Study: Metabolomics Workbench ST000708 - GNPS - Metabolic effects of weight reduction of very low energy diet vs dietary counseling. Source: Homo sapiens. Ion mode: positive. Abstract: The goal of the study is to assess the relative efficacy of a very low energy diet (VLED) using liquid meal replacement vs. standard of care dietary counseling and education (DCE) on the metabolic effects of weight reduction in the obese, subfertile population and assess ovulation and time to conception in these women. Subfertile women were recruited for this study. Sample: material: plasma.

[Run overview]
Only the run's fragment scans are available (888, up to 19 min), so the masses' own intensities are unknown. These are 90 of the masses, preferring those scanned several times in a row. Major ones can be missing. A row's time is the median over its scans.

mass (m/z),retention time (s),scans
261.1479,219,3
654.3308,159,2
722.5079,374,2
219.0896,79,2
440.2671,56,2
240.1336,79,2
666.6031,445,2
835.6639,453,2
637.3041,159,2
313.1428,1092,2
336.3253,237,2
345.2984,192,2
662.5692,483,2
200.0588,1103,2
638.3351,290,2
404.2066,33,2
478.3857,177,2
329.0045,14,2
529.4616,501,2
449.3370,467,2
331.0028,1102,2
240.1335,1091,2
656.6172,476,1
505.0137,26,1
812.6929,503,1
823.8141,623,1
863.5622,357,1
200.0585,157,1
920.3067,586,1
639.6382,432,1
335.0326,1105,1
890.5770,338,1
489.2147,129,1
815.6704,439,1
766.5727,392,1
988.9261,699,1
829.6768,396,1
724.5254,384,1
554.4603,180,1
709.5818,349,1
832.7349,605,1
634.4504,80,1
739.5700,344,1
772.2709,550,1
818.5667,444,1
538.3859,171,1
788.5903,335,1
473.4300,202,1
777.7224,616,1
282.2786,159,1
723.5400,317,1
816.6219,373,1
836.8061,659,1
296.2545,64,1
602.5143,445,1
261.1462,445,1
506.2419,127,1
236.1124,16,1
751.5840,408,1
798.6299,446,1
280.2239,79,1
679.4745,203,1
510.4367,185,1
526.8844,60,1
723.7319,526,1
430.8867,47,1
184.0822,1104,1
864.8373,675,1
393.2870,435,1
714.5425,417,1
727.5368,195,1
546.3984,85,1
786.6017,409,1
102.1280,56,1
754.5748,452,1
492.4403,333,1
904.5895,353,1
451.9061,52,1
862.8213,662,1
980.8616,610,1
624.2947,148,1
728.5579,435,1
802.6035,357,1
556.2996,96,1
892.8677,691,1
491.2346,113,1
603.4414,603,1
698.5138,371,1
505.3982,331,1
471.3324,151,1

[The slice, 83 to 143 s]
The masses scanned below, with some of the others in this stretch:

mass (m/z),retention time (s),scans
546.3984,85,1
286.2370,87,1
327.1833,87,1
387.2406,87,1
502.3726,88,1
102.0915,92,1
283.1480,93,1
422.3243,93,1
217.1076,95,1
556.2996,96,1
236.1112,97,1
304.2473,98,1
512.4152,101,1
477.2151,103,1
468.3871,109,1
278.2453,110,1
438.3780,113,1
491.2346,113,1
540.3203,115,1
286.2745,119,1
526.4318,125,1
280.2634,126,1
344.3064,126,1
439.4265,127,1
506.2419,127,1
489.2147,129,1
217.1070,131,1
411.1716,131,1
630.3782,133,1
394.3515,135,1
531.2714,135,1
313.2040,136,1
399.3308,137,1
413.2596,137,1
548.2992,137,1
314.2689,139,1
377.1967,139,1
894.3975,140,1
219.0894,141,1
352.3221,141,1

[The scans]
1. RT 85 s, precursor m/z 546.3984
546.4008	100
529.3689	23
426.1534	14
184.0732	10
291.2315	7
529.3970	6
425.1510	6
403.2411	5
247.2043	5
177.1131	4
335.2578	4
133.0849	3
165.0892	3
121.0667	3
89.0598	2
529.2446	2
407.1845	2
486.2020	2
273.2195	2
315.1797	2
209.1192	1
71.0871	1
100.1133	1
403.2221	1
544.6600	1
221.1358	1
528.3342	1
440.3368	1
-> Losses from the precursor: NH3 to 529.3689. Low-mass fragments fit 89.0598 C4H9O2+.

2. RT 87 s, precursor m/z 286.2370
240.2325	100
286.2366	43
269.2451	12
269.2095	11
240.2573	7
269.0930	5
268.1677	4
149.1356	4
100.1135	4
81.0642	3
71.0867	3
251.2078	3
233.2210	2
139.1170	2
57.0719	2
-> Losses from the precursor: NH3 to 269.2095. Tentative formulas, best first: C16H32NO3+, score 0.86. Top candidate: [M+H]+ of C16H31NO3. Under C16H32NO3+: fragment formulas: 269.2095 C16H29O3+, 240.2325 C15H30NO+.

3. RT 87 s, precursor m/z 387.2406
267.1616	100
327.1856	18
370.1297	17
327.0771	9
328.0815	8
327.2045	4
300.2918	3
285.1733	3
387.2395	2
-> Tentative formulas, best first: C26H31N2O+, score 0.08.

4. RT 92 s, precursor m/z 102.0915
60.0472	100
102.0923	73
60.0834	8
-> Tentative composition C5H12NO+.

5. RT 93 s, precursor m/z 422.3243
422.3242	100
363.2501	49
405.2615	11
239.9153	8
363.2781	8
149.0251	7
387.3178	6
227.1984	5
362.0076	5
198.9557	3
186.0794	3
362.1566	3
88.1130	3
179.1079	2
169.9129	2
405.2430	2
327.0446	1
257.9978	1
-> Composition C23H45NNaO4+; not identified further. Likely class: Fatty Acyls. This scan alone may not settle the call.
Annotated peaks:
422.3242: precursor
363.2501: C20H36NaO4+ (C3H9N lost)

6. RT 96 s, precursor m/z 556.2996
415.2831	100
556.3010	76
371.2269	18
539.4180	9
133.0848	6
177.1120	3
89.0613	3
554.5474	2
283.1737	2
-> Tentative composition C28H47NO8P+.
Annotated peaks:
556.3010: precursor
415.2831: C26H39O4+ (C2H8NO4P lost)

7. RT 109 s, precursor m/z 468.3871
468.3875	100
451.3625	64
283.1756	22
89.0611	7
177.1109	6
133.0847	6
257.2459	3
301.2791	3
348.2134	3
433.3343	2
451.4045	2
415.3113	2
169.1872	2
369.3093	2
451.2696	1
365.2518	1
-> Likely formula C24H50O7 ([M+NH4]+, ion C24H54NO7+). Likely class: Organooxygen compounds.
Annotated peaks:
468.3875: precursor
451.3625: C24H51O7+ (NH3 lost)
283.1756: C12H27O7+ (C12H27N lost)
257.2459: C16H33O2+
Chance of each structure for C24H50O7 [M+NH4]+:
0.45 Hexaethylene glycol monododecyl ether, CCCCCCCCCCCCOCCOCCOCCOCCOCCOCCO
0.04 CCCCCCCCCCC(C)OCCOCCOCCOCCOCCOCCO (in silico)
0.03 CCCCCCCC(CCCC)OCCOCCOCCOCCOCCOCCO
0.48 something else

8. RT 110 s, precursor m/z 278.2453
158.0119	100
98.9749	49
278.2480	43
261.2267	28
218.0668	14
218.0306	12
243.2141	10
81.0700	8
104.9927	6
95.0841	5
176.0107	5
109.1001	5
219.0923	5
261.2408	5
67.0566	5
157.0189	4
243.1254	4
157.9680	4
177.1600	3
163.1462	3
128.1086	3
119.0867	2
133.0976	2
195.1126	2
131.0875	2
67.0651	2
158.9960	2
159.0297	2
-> Low-mass fragments fit 109.1001 C8H13+.

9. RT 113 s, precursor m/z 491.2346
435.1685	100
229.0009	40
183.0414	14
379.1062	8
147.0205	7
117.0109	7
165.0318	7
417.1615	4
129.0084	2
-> Tentative composition C23H41O7P2+. Likely class: Benzene and substituted derivatives.
Annotated peaks:
435.1685: C19H33O7P2+ (C4H8 lost)
379.1062: C15H25O7P2+ (C8H16 lost)
229.0009: C5H11O6P2+
147.0205: C5H8O3P+

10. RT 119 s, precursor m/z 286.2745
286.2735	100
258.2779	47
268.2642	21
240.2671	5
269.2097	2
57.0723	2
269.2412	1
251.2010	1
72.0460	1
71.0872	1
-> Likely formula C17H35NO2 ([M+H]+, ion C17H36NO2+).
Annotated peaks:
286.2735: precursor
268.2642: C17H34NO+ (H2O lost)
258.2779: C16H36NO+ (CO lost)
240.2671: C16H34N+ (CH2O2 lost)

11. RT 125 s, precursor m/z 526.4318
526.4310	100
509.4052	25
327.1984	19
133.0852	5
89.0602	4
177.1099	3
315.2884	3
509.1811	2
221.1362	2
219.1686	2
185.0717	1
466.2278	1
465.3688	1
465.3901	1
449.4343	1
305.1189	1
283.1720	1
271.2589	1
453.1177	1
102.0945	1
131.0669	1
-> Likely formula C27H56O8 ([M+NH4]+, ion C27H60NO8+). This scan alone may not settle the call.
Annotated peaks:
526.4310: precursor
509.4052: C27H57O8+ (NH3 lost)
327.1984: C14H31O8+ (C13H29N lost)
Chance of each structure for C27H56O8 [M+NH4]+:
0.10 CCCCCCCCCCCCCOCCOCCOCCOCCOCCOCCOCCO
0.05 CC(C)CCCCCCCCCCOCCOCCOCCOCCOCCOCCOCCO
0.05 CCCCCCCCCCCC(C)OCCOCCOCCOCCOCCOCCOCCO (in silico)
0.80 something else

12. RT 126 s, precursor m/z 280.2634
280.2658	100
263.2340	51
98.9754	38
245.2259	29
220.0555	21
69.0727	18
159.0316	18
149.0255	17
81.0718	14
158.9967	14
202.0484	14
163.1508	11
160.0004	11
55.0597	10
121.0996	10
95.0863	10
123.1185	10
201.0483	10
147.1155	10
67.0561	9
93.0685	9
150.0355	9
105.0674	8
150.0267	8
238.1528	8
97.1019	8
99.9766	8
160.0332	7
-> Losses from the precursor: H2O + NH3 to 245.2259. Low-mass fragments fit 97.1019 C7H13+.

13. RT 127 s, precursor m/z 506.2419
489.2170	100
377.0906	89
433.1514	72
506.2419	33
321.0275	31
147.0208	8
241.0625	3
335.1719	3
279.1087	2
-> Likely formula C23H38O7P2 ([M+NH4]+, ion C23H42NO7P2+).
Annotated peaks:
506.2419: precursor
489.2170: C23H39O7P2+ (NH3 lost)
433.1514: C19H31O7P2+ (C4H11N lost)
377.0906: C15H23O7P2+ (C8H19N lost)
321.0275: C11H15O7P2+ (C12H27N lost)
147.0208: C5H8O3P+
Chance of each structure for C23H38O7P2 [M+NH4]+:
0.18 CC(C)(C)c1cc(C(C)(C)C)c(OP2OCC3(CO2)COP(=O)(O)OC3)c(C(C)(C)C)c1 (in silico)
0.82 something else

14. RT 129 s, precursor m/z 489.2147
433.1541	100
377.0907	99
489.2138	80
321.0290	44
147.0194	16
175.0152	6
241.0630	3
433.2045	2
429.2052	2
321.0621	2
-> Appears at about the same time as scan 13, and the two masses fit one molecule, C23H38O7P2, as [M+NH4]+ there and [M+H]+ here. So this ion is probably C23H39O7P2+.
Annotated peaks:
489.2138: precursor
433.1541: C19H31O7P2+ (C4H8 lost)
377.0907: C15H23O7P2+ (C8H16 lost)
321.0290: C11H15O7P2+ (C12H24 lost)
175.0152: C6H8O4P+
147.0194: C5H8O3P+

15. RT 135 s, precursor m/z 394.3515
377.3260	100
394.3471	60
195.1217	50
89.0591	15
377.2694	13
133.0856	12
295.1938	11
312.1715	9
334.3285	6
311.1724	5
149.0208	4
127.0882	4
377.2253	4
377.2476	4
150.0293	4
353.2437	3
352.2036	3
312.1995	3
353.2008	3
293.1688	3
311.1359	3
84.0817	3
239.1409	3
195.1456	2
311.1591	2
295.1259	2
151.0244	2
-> Losses from the precursor: NH3 to 377.3260. Low-mass fragments fit 89.0591 C4H9O2+. Often a marker: 89.0591 (polyethylene glycol unit); isomers are possible.

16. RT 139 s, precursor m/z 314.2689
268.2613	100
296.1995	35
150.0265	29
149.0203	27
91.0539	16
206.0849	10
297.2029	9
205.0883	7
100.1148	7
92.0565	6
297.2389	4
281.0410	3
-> Tentative composition C18H36NO3+. This spectrum alone may not be enough to confirm it.
Annotated peaks:
268.2613: C17H34NO+ (CH2O2 lost)
91.0539: C7H7+

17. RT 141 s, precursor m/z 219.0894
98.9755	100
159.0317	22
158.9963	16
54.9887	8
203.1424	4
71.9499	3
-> Likely metal adduct ion.

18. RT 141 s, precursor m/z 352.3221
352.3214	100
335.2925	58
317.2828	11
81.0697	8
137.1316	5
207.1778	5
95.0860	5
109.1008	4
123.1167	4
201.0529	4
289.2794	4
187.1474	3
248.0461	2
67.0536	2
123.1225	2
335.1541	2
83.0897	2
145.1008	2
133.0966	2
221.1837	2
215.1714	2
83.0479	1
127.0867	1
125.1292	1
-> Composition C22H42NO2+; not identified further.
Annotated peaks:
352.3214: precursor
335.2925: C22H39O2+ (NH3 lost)
317.2828: C22H37O+ (H2O + NH3 lost)
187.1474: C14H19+
137.1316: C10H17+
123.1167: C9H15+
109.1008: C8H13+
95.0860: C7H11+
81.0697: C6H9+

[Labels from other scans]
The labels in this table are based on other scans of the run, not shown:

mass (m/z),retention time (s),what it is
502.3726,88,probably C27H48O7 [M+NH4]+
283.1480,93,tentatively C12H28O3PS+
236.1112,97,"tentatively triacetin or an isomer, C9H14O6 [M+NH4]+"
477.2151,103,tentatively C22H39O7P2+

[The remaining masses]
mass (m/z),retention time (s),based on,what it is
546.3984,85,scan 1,no label
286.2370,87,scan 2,no label
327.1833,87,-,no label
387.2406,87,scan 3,no label
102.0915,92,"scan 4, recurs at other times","tentatively C5H12NO+ (perhaps background, or a peak's tail)"
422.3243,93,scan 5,probably C23H45NNaO4+
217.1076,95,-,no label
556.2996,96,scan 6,tentatively C28H47NO8P+
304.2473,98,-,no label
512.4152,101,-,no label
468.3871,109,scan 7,probably C24H50O7 [M+NH4]+
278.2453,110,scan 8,no label
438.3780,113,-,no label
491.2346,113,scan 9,tentatively C23H41O7P2+
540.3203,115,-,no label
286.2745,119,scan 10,probably C17H35NO2 [M+H]+
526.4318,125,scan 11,probably C27H56O8 [M+NH4]+
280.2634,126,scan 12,no label
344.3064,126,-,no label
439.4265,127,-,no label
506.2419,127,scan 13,probably C23H38O7P2 [M+NH4]+
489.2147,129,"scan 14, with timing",probably [M+H]+ of the molecule that gives 506.2419 (C23H38O7P2)
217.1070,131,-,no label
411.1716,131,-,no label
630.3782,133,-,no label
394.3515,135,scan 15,no label
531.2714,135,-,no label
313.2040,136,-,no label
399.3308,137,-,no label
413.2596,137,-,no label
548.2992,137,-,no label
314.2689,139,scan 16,tentatively C18H36NO3+
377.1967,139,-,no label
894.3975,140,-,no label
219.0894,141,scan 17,probably a metal adduct ion
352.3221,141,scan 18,C22H42NO2+

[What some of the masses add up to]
- At 127 s, 2 masses probably come from one molecule, C23H38O7P2: 506.2419 [M+NH4]+ and 489.2147 [M+H]+.